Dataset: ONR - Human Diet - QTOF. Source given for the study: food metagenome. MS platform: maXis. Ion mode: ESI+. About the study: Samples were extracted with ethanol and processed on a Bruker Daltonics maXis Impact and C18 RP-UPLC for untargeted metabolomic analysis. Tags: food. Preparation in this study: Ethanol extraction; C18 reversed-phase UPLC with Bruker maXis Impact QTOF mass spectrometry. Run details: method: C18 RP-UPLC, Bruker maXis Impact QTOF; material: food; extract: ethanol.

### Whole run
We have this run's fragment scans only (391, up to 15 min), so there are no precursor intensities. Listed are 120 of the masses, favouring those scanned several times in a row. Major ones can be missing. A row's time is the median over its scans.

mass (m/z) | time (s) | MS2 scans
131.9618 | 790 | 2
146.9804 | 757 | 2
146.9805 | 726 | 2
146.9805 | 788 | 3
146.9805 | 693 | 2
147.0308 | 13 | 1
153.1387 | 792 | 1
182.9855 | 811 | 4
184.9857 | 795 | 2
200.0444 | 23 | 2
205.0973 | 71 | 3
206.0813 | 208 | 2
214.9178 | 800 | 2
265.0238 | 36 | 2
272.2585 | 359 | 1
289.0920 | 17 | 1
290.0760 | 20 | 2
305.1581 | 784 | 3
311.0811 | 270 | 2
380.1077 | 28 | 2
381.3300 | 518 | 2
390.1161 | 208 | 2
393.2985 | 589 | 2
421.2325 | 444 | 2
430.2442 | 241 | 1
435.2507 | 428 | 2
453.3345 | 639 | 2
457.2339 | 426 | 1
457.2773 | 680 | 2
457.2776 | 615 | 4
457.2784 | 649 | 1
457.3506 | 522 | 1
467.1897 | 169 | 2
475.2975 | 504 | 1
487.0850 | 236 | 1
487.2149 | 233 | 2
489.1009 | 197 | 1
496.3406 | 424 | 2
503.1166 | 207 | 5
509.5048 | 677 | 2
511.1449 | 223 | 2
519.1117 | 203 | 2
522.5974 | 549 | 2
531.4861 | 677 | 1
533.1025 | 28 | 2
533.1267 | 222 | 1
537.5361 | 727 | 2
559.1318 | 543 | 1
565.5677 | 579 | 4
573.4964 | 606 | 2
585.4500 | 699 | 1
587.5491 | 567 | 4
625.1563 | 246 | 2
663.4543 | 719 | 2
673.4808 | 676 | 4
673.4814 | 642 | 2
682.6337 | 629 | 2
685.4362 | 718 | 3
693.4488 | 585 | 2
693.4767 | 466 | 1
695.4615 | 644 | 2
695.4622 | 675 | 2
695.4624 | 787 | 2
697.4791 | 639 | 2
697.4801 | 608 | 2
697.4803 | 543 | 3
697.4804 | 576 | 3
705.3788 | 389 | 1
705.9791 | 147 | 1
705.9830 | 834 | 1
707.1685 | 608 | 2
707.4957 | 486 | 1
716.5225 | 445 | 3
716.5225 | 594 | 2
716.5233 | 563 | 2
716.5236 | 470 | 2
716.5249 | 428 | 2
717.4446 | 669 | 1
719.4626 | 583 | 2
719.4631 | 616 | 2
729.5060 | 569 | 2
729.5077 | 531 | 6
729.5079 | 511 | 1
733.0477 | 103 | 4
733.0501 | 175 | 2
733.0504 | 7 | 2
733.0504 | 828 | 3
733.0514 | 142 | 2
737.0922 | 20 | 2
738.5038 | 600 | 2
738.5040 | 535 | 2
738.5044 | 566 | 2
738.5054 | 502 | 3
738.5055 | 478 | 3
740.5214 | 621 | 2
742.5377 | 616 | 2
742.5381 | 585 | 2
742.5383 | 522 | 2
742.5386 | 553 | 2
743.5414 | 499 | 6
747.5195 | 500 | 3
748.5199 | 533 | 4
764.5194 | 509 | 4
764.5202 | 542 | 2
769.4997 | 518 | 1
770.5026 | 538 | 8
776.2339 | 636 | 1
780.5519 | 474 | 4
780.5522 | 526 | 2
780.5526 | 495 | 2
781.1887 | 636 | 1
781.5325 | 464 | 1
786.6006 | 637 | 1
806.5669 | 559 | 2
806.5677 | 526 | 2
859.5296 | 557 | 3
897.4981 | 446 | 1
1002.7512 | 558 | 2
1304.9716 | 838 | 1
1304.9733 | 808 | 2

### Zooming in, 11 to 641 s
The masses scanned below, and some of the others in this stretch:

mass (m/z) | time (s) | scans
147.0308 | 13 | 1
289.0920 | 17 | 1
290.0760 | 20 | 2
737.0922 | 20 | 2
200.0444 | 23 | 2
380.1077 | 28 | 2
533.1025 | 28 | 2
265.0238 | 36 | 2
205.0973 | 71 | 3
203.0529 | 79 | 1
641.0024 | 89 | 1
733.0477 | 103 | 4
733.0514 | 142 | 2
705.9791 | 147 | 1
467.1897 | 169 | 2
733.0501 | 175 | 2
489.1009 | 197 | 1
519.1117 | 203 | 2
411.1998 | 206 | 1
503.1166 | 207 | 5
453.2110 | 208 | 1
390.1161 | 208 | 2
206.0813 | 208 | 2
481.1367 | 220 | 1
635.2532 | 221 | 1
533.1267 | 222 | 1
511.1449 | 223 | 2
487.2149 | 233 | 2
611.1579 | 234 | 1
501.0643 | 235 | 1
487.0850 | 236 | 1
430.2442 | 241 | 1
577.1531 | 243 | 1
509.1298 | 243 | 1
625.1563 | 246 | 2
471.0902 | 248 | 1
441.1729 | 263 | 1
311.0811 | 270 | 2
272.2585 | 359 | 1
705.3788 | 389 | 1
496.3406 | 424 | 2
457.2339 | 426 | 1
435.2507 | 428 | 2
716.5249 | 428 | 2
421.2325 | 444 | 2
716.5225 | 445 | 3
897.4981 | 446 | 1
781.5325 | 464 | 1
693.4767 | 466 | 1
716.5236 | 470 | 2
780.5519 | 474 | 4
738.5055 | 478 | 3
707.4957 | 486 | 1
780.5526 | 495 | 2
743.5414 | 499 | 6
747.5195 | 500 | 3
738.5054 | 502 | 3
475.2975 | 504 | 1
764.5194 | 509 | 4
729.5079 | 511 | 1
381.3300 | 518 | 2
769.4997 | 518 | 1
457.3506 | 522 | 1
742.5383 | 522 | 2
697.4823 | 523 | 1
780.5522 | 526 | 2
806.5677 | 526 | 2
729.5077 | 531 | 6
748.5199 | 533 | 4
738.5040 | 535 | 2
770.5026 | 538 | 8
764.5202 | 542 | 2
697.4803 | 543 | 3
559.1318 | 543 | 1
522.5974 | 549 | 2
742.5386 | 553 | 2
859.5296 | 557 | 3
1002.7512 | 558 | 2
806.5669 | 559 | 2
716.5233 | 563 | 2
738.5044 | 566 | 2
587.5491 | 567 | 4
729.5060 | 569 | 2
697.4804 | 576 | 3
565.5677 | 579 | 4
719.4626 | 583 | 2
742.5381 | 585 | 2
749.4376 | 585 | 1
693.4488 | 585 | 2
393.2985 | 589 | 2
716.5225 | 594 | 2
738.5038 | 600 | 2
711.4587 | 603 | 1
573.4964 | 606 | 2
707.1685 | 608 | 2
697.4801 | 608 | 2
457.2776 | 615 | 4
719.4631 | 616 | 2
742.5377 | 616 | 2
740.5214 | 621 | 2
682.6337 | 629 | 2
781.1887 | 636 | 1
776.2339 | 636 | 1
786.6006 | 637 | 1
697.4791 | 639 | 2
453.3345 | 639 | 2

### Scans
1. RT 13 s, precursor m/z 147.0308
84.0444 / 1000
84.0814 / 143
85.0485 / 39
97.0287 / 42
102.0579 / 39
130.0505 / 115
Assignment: Small ions: 84.0444 C4H6NO+.

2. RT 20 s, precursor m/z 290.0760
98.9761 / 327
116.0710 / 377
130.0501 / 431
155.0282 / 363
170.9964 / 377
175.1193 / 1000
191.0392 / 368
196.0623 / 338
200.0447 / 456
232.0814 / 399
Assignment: Small ions: 130.0501 C5H8NO3+, 116.0710 C5H10NO2+.

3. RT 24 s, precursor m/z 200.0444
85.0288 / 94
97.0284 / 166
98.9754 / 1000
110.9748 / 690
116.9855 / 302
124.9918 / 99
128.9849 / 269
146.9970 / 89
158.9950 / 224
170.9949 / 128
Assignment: Likely calcium adduct ion: CaC4H13N2O3Na+.

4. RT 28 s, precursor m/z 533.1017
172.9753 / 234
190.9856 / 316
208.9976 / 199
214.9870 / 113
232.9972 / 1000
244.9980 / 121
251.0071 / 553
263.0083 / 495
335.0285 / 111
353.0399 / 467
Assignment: Mass differences fit C6H12O6 to 353.0399, C12H20O10 to 208.9976.

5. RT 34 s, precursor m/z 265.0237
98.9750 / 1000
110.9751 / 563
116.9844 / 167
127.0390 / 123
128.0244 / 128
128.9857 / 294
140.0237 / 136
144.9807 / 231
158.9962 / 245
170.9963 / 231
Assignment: Likely calcium adduct ion: CaC8H12NO5Na+.

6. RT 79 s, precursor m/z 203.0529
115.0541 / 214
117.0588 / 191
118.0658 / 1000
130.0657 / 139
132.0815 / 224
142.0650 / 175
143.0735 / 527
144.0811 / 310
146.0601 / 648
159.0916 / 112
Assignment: Small ions: 142.0650 C10H8N+, 130.0657 C9H8N+, 115.0541 C9H7+.

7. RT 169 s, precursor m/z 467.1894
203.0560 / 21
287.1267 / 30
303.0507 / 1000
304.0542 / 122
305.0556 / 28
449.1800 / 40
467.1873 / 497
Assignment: Best ion formula, uncertain: C21H32NaO10+. This scan alone may not settle the call. Some main peaks are unassigned, so the spectrum may be mixed.

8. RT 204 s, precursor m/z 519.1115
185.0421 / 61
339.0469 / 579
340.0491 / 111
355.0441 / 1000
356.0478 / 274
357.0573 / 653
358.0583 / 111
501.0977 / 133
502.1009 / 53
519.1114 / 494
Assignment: Best ion formula, uncertain: C22H24NaO13+. This scan alone may not settle the call.

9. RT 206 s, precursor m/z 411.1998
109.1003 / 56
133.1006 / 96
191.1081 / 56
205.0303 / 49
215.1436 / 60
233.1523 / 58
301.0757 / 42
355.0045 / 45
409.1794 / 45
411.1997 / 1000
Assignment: Ion C19H32NaO8+, likely [M+Na]+ of C19H32O8; structure open. Class: Fatty Acyls. Another ion of the same compound would help confirm this.
Peak assignments: 133.1006: C10H13+; 191.1081: C12H15O2+; 215.1436: C15H19O+; 233.1523: C13H22NaO2+ loss of C6H10O6; 411.1997: C19H32NaO8+ (precursor)

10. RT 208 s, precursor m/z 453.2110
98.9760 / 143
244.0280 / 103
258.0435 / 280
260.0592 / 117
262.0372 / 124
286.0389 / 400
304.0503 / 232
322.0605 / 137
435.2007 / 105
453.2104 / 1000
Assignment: Best ion formula, uncertain: C21H34NaO9+. This scan alone may not settle the call. Some main peaks are unassigned, so the spectrum may be mixed.

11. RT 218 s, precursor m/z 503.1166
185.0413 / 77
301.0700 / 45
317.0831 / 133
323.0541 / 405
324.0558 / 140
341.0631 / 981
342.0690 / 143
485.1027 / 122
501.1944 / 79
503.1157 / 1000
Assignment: Ion C22H24NaO12+, likely [M+Na]+ of C22H24O12; structure open.
Peak assignments: 301.0700: C14H14NaO6+; 323.0541: C16H12NaO6+ loss of C6H12O6; 341.0631: C16H14NaO7+ loss of C6H10O5; 503.1157: C22H24NaO12+ (precursor)

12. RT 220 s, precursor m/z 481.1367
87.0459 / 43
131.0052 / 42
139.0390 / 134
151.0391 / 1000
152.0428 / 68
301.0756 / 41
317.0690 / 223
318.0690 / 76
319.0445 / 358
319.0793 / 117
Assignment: Best ion formula, uncertain: C22H25O12+. This scan alone may not settle the call.
Peak assignments: 139.0390: C7H7O3+; 151.0391: C8H7O3+; 319.0445: C15H11O8+ loss of C7H14O4

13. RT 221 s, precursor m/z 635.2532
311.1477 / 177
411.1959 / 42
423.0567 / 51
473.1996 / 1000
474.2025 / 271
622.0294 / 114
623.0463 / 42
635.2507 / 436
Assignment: Ion C26H44NaO16+, likely [M+Na]+ of C26H44O16; structure open. This scan alone may not settle the call.
Peak assignments: 311.1477: C14H24NaO6+; 473.1996: C20H34NaO11+ loss of C6H10O5; 635.2507: C26H44NaO16+ (precursor)
Possible structures for C26H44O16 [M+Na]+ (probability): 0.17 CC(CC=CCC(C)C(CC(=O)O)OC1OC(CO)C(O)C(O)C1O)C(CC(=O)O)OC1OC(CO)C(O)C(O)C1O; 0.83 not listed

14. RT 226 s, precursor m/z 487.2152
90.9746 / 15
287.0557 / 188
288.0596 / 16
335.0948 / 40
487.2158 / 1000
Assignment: Best ion formula, uncertain: C21H36NaO11+. This scan alone may not settle the call.

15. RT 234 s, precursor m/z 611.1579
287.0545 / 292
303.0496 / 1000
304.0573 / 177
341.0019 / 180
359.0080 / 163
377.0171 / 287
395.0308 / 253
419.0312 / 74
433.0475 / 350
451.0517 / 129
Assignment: Best ion formula, uncertain: C27H31O16+. This scan alone may not settle the call.

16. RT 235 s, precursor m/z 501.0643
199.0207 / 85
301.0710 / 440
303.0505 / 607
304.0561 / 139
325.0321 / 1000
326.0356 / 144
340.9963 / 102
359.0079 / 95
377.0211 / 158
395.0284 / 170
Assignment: [M+Na]+ of C21H18O13; a weak lead is Quercetin-3-O-glucuronide, O=C(O)C1OC(Oc2c(-c3ccc(O)c(O)c3)oc3cc(O)cc(O)c3c2=O)C(O)C(O)C1O or something close to it.
Peak assignments: 301.0710: C16H13O6+ loss of C5H5NaO7; 303.0505: C15H11O7+ loss of C6H7NaO6; 325.0321: C15H10NaO7+ loss of C6H8O6
Possible structures for C21H18O13 [M+Na]+ (probability): 0.29 Quercetin-3-O-glucuronide, O=C(O)C1OC(Oc2c(-c3ccc(O)c(O)c3)oc3cc(O)cc(O)c3c2=O)C(O)C(O)C1O; 0.07 Hypolaetin 8-glucuronide, O=C(O)C1OC(Oc2c(O)cc(O)c3c(=O)cc(-c4ccc(O)c(O)c4)oc23)C(O)C(O)C1O; 0.05 O=C(O)C1OC(Oc2cc3oc(-c4ccc(O)c(O)c4)cc(=O)c3c(O)c2O)C(O)C(O)C1O; 0.59 not listed

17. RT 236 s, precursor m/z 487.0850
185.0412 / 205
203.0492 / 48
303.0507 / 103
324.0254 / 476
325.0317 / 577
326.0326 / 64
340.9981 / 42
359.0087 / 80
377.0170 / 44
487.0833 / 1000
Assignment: [M+Na]+ of C21H20O12: Hyperoside, O=c1c(OC2OC(CO)C(O)C(O)C2O)c(-c2ccc(O)c(O)c2)oc2cc(O)cc(O)c12, or an isomer much like it.
Peak assignments: 303.0507: C15H11O7+ loss of C6H9NaO5; 324.0254: C15H9NaO7+•; 325.0317: C15H10NaO7+ loss of C6H10O5; 487.0833: C21H20NaO12+ (precursor)
Possible structures for C21H20O12 [M+Na]+ (probability): 0.39 Hyperoside, O=c1c(OC2OC(CO)C(O)C(O)C2O)c(-c2ccc(O)c(O)c2)oc2cc(O)cc(O)c12; 0.04 Spiraeoside, O=c1c(O)c(-c2ccc(OC3OC(CO)C(O)C(O)C3O)c(O)c2)oc2cc(O)cc(O)c12; 0.57 not listed

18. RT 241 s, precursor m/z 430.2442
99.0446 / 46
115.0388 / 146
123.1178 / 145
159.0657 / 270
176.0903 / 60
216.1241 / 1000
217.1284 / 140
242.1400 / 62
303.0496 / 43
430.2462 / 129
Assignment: Likely COC(=O)CCC(=O)OCCN1C(C)(C)CC(OC(=O)CCC(=O)OC)CC1(C)C (C21H35NO8, [M+H]+). Class: Carboxylic acids and derivatives.
Peak assignments: 99.0446: C5H7O2+; 115.0388: C5H7O3+ (*C(=O)CCC(=O)OC); 123.1178: C9H15+; 159.0657: C7H11O4+ (*CCOC(=O)CCC(=O)OC); 216.1241: C10H18NO4+; 242.1400: C12H20NO4+ loss of C9H16O4; 430.2462: C21H36NO8+ (precursor)
Possible structures for C21H35NO8 [M+H]+ (probability): 0.78 COC(=O)CCC(=O)OCCN1C(C)(C)CC(OC(=O)CCC(=O)OC)CC1(C)C; 0.22 not listed

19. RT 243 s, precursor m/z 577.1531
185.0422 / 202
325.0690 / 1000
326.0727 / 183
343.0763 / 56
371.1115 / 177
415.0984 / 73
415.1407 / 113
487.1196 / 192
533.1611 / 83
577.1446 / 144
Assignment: Unassigned.

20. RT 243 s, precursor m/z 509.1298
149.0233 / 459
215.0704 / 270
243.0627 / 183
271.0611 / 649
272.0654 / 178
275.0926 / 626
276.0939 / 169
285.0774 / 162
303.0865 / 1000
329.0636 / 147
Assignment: The ion is C23H25O13+.
Peak assignments: 149.0233: C8H5O3+; 215.0704: C13H11O3+; 271.0611: C15H11O5+; 275.0926: C15H15O5+; 285.0774: C16H13O5+; 303.0865: C16H15O6+

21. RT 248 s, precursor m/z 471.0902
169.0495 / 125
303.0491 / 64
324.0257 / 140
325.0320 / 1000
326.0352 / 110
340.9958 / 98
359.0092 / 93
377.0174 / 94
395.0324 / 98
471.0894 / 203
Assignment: [M+Na]+ of C21H20O11; a weak lead is quercitrin, CC1OC(Oc2c(-c3ccc(O)c(O)c3)oc3cc(O)cc(O)c3c2=O)C(O)C(O)C1O or something close to it. Class: Flavonoids.
Peak assignments: 169.0495: C8H9O4+; 303.0491: C13H12NaO7+ loss of C8H8O4; 324.0257: C15H9NaO7+•; 325.0320: C15H10NaO7+ loss of C6H10O4; 471.0894: C21H20NaO11+ (precursor)

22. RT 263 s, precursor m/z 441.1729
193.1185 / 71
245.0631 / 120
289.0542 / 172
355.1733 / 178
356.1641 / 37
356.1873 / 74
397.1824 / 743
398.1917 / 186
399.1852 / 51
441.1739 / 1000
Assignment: Ion C19H30NaO10+, likely [M+Na]+ of C19H30O10; structure open.

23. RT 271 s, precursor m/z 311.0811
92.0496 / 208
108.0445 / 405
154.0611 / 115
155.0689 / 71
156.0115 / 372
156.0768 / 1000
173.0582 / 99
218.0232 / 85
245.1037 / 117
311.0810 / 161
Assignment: Likely Sulfadimethoxine, COc1cc(NS(=O)(=O)c2ccc(N)cc2)nc(OC)n1 (C12H14N4O4S, [M+H]+). Class: Benzene and substituted derivatives.
Peak assignments: 92.0496: C6H6N+ (*c1ccc(N)cc1); 108.0445: C6H6NO+; 154.0611: C6H8N3O2+ (*Nc1cc(OC)nc(OC)n1); 156.0115: C6H6NO2S+ (*S(=O)(=O)c1ccc(N)cc1); 156.0768: C6H10N3O2+ (*Nc1cc(OC)nc(OC)n1); 218.0232: C6H8N3O4S+ (*S(=O)(=O)Nc1cc(OC)nc(OC)n1); 245.1037: C12H13N4O2+ loss of H2O2S; 311.0810: C12H15N4O4S+ (precursor)
Possible structures for C12H14N4O4S [M+H]+ (probability): 0.79 Sulfadimethoxine, COc1cc(NS(=O)(=O)c2ccc(N)cc2)nc(OC)n1; 0.09 sulphamoprine, COc1cc(OC)nc(NS(=O)(=O)c2ccc(N)cc2)n1; 0.05 Sulfadoxine, COc1ncnc(NS(=O)(=O)c2ccc(N)cc2)c1OC; 0.07 not listed

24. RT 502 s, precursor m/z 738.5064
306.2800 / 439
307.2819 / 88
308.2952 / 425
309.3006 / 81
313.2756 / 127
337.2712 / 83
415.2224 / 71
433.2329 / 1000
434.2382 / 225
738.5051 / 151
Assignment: [M+Na]+ of C39H74NO8P; probably LNAPE 16:0/N-18:2, CCCCCC=CCC=CCCCCCCCC(=O)NCCOP(=O)(O)OCC(O)COC(=O)CCCCCCCCCCCCCCC or a near isomer. Class: Glycerophospholipids.
Peak assignments: 306.2800: C20H36NO+; 308.2952: C20H38NO+; 313.2756: C19H37O3+; 337.2712: C19H38NaO3+; 415.2224: C19H37NaO6P+; 433.2329: C19H39NaO7P+; 738.5051: C39H74NNaO8P+ (precursor)

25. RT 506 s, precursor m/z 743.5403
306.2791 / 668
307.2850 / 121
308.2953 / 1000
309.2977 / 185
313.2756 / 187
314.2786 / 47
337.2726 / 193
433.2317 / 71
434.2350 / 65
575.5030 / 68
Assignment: Best ion formula, uncertain: C41H77NO8P+. The selected precursor is its M+1 isotope peak.

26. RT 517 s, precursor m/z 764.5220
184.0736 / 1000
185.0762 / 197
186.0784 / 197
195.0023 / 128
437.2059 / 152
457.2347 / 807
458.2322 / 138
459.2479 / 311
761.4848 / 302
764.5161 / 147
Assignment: Best ion formula, uncertain: C41H76NNaO8P+. Another ion of the same compound would help confirm this.
Peak assignments: 437.2059: C21H35NaO6P+; 458.2322: C22H37NO7P+; 459.2479: C21H41NaO7P+; 764.5161: C41H76NNaO8P+ (precursor)

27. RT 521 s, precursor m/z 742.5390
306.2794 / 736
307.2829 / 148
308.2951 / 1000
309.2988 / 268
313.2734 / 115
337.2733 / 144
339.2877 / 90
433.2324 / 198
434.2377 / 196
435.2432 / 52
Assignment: Best ion formula, uncertain: C41H77NO8P+. Class: Glycerophospholipids.
Peak assignments: 306.2794: C20H36NO+; 308.2951: C20H38NO+; 313.2734: C19H37O3+; 337.2733: C21H37O3+

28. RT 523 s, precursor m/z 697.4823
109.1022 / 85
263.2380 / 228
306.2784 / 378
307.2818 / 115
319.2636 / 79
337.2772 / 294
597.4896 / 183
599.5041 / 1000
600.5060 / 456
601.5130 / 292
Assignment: Ion C39H70O8P+, likely [M+H]+ of C39H69O8P; structure open.

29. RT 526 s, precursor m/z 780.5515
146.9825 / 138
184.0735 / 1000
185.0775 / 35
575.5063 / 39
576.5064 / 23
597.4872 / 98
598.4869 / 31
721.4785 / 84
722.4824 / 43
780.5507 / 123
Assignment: Best ion formula, uncertain: C42H80NNaO8P+. Class: Glycerophospholipids.
Peak assignments: 146.9825: C2H5NaO4P+; 721.4785: C39H71NaO8P+ loss of C3H9N; 780.5507: C42H80NNaO8P+ (precursor)

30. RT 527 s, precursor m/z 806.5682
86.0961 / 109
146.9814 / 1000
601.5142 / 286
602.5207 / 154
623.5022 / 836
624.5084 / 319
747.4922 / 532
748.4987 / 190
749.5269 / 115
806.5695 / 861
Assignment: Best ion formula, uncertain: C44H82NNaO8P+. Class: Glycerophospholipids.
Peak assignments: 86.0961: C5H12N+; 146.9814: C2H5NaO4P+; 806.5695: C44H82NNaO8P+ (precursor)

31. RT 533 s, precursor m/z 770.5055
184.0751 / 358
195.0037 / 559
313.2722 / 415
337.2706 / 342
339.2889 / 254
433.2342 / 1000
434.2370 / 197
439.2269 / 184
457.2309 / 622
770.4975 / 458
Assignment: Unassigned.

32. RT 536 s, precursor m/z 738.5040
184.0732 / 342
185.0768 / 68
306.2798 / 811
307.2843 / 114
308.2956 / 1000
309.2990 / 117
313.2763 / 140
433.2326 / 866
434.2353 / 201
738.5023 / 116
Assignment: [M+Na]+ of C39H74NO8P; probably LNAPE 16:0/N-18:2, CCCCCC=CCC=CCCCCCCCC(=O)NCCOP(=O)(O)OCC(O)COC(=O)CCCCCCCCCCCCCCC or a near isomer. Class: Glycerophospholipids.
Peak assignments: 306.2798: C20H36NO+; 308.2956: C20H38NO+; 313.2763: C22H35N+•; 433.2326: C19H39NaO7P+; 738.5023: C39H74NNaO8P+ (precursor)

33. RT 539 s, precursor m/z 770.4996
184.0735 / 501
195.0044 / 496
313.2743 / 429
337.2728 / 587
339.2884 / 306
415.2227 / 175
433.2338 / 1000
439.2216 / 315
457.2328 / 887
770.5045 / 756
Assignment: Best ion formula, uncertain: C41H73NO10P+. This scan alone may not settle the call.

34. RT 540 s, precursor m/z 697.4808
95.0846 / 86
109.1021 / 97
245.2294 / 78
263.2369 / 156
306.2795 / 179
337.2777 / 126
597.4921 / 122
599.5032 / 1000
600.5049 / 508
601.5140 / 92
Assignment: Ion C39H70O8P+, likely [M+H]+ of C39H69O8P; structure open. Class: Glycerophospholipids.
Peak assignments: 109.1021: C8H13+; 263.2369: C18H31O+; 599.5032: C39H67O4+ loss of H3PO4

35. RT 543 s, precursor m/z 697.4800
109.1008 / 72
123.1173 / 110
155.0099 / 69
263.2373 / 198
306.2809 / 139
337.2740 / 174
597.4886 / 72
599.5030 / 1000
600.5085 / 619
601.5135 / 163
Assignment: A weak lead: PA 36:4, C39H69O8P, [M+H]+.
Peak assignments: 109.1008: C8H13+; 123.1173: C9H15+; 155.0099: C3H8O5P+; 263.2373: C18H31O+; 337.2740: C21H37O3+; 597.4886: C39H65O4+; 599.5030: C39H67O4+ loss of H3PO4

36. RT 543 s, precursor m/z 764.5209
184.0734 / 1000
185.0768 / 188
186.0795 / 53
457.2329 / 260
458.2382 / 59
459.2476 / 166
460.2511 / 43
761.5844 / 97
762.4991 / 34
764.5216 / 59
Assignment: The ion is C41H76NNaO8P+. This scan alone may not settle the call.
Peak assignments: 457.2329: C21H39NaO7P+; 459.2476: C21H41NaO7P+; 764.5216: C41H76NNaO8P+ (precursor)

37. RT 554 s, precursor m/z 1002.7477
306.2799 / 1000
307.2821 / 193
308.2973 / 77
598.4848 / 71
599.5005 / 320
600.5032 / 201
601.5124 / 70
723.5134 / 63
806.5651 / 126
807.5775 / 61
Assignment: Ion C59H105NO9P+, likely [M+H]+ of C59H104NO9P; structure open.
Peak assignments: 306.2799: C20H36NO+; 598.4848: C38H64NO4+

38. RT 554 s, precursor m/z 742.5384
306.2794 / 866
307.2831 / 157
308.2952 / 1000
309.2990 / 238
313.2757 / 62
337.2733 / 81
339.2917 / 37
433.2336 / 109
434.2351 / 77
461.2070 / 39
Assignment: Best ion formula, uncertain: C41H77NO8P+. Class: Glycerophospholipids.
Peak assignments: 306.2794: C20H36NO+; 308.2952: C20H38NO+; 313.2757: C19H37O3+; 337.2733: C21H37O3+

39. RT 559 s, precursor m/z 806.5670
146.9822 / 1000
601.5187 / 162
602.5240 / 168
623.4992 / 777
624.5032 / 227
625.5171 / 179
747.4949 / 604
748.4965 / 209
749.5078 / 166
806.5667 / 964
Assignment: Best ion formula, uncertain: C44H82NNaO8P+. Class: Glycerophospholipids.
Peak assignments: 146.9822: C2H5NaO4P+; 747.4949: C41H73NaO8P+ loss of C3H9N; 806.5667: C44H82NNaO8P+ (precursor)

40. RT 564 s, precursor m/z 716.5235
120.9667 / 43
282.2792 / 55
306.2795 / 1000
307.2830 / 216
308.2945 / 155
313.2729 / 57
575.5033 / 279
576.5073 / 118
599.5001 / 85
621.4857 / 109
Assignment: [M+H]+ of C39H74NO8P; a weak lead is LNAPE 16:0/N-18:2, CCCCCC=CCC=CCCCCCCCC(=O)NCCOP(=O)(O)OCC(O)COC(=O)CCCCCCCCCCCCCCC or something close to it.
Peak assignments: 282.2792: C18H36NO+; 306.2795: C20H36NO+; 308.2945: C20H38NO+; 575.5033: C37H67O4+ loss of C2H8NO4P; 621.4857: C34H70O7P+ loss of C5H5NO

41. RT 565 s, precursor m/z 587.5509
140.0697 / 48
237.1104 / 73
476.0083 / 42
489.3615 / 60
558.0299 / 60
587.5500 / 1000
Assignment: The ion is C36H72N2NaO2+. Another ion of the same compound would help confirm this.

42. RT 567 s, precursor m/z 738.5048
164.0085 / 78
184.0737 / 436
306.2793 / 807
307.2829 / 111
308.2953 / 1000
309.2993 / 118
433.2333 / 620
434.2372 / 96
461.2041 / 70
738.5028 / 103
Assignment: Elutes with scan 40, and together they fit one molecule, C39H74NO8P, as [M+H]+ there and [M+Na]+ here. That would make the ion C39H74NNaO8P+.
Peak assignments: 164.0085: C2H8NNaO4P+; 306.2793: C20H36NO+; 308.2953: C20H38NO+; 433.2333: C19H39NaO7P+

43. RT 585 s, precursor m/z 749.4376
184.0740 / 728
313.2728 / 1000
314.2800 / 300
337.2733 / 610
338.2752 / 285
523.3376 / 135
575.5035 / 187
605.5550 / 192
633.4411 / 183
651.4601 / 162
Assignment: Mass differences fit H3PO4 to 651.4601.

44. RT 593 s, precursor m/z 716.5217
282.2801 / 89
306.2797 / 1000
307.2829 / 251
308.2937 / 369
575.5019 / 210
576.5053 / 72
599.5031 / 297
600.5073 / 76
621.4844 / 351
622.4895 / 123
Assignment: Ion C39H75NO8P+, likely [M+H]+ of C39H74NO8P; structure open. Class: Glycerophospholipids.
Peak assignments: 282.2801: C18H36NO+; 306.2797: C20H36NO+; 621.4844: C34H70O7P+ loss of C5H5NO

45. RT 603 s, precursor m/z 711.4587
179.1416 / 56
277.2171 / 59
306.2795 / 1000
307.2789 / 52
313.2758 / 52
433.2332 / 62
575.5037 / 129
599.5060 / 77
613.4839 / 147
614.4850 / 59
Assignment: Best ion formula, uncertain: C37H69NaO9P+. This scan alone may not settle the call. Some main peaks are unassigned, so the spectrum may be mixed.

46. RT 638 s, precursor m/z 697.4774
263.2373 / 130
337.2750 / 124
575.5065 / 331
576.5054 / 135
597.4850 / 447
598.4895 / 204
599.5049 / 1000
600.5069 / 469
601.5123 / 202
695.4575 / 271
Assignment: Not annotated.

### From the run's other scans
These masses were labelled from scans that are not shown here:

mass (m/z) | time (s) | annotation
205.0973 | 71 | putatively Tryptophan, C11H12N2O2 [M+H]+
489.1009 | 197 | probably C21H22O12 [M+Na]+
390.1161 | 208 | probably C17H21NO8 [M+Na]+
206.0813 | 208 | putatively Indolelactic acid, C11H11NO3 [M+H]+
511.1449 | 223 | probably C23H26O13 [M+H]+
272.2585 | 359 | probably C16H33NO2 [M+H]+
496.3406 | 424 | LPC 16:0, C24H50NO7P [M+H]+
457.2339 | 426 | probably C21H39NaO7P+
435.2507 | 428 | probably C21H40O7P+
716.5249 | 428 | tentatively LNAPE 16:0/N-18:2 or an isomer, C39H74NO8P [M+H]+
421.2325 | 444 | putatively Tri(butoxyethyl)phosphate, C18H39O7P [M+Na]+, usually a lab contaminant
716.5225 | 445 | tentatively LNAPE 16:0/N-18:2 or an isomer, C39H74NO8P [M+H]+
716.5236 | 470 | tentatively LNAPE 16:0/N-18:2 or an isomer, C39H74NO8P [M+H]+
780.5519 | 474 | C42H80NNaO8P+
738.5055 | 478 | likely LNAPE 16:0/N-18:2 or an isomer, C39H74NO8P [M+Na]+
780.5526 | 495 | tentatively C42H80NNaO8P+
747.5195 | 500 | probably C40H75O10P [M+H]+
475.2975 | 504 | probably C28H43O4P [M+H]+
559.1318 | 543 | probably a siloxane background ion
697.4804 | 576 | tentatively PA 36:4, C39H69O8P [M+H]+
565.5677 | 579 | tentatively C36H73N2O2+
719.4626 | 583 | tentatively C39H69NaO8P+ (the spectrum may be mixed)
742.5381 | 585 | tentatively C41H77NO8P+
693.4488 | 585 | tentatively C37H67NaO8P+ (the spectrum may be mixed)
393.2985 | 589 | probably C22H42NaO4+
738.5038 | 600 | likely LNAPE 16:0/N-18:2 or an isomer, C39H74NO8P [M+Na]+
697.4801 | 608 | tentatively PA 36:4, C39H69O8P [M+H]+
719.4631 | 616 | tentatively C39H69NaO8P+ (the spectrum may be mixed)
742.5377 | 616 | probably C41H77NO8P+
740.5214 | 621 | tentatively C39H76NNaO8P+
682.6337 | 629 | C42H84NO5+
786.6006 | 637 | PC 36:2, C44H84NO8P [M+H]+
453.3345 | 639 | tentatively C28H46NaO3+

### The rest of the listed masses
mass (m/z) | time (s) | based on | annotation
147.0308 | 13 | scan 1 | unknown
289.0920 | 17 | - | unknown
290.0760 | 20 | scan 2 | unknown
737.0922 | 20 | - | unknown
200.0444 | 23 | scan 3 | probably a calcium adduct ion
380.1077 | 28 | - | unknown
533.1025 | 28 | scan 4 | unknown
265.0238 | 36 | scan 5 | probably a calcium adduct ion
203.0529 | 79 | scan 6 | unknown
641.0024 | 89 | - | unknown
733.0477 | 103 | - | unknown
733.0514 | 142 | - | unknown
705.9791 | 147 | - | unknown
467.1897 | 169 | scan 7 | tentatively C21H32NaO10+ (the spectrum may be mixed)
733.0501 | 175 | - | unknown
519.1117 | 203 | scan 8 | tentatively C22H24NaO13+
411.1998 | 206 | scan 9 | probably C19H32O8 [M+Na]+
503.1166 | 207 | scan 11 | probably C22H24O12 [M+Na]+
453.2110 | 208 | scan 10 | tentatively C21H34NaO9+ (the spectrum may be mixed)
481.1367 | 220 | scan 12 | tentatively C22H25O12+
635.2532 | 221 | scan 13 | probably C26H44O16 [M+Na]+
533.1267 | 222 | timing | probably [M+Na]+ of the molecule that gives 511.1449 (C23H26O13)
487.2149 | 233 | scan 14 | tentatively C21H36NaO11+
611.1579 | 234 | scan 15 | tentatively C27H31O16+
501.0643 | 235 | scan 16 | tentatively Quercetin-3-O-glucuronide or an isomer, C21H18O13 [M+Na]+
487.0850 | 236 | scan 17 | Hyperoside or an isomer, C21H20O12 [M+Na]+
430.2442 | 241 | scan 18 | likely COC(=O)CCC(=O)OCCN1C(C)(C)CC(OC(=O)CCC(=O)OC)CC1(C)C, C21H35NO8 [M+H]+, usually a lab contaminant
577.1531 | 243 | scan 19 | unknown
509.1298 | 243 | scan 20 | C23H25O13+
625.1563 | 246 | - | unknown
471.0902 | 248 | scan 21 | tentatively quercitrin or an isomer, C21H20O11 [M+Na]+
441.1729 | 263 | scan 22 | probably C19H30O10 [M+Na]+
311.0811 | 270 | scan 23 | likely Sulfadimethoxine, C12H14N4O4S [M+H]+, often an added standard
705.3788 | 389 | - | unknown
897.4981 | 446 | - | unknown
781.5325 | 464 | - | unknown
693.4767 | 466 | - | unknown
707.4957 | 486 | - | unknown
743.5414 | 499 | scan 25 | perhaps an isotope peak of C41H77NO8P+
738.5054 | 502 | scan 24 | likely LNAPE 16:0/N-18:2 or an isomer, C39H74NO8P [M+Na]+
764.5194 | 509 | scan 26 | tentatively C41H76NNaO8P+
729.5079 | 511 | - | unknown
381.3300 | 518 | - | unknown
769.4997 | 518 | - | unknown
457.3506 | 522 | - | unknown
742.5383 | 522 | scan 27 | tentatively C41H77NO8P+
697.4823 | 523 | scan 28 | probably C39H69O8P [M+H]+
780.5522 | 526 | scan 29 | tentatively C42H80NNaO8P+
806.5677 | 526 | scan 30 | tentatively C44H82NNaO8P+
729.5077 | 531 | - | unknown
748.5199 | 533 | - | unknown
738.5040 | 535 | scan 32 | likely LNAPE 16:0/N-18:2 or an isomer, C39H74NO8P [M+Na]+
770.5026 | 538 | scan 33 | tentatively C41H73NO10P+
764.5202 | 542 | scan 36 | probably C41H76NNaO8P+
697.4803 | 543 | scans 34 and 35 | tentatively PA 36:4, C39H69O8P [M+H]+
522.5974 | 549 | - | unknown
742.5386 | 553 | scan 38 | tentatively C41H77NO8P+
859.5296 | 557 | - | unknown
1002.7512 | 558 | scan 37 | probably C59H104NO9P [M+H]+
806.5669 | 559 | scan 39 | tentatively C44H82NNaO8P+
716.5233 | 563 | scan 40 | tentatively LNAPE 16:0/N-18:2 or an isomer, C39H74NO8P [M+H]+
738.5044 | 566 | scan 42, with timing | probably [M+Na]+ of the molecule that gives 716.5233 (tentatively LNAPE 16:0/N-18:2 or an isomer)
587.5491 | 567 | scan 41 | probably C36H72N2NaO2+
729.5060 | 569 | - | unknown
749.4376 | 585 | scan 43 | unknown
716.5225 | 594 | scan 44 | probably C39H74NO8P [M+H]+
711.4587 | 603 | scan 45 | tentatively C37H69NaO9P+ (the spectrum may be mixed)
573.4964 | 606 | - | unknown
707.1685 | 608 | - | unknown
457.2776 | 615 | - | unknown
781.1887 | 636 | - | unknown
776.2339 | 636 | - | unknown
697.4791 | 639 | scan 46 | unknown

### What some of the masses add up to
- At 223 s, 2 masses probably come from one molecule, C23H26O13: 511.1449 [M+H]+ and 533.1267 [M+Na]+.
- At 563 s, 2 masses probably come from one molecule, tentatively LNAPE 16:0/N-18:2 or an isomer (C39H74NO8P): 716.5233 [M+H]+ and 738.5044 [M+Na]+.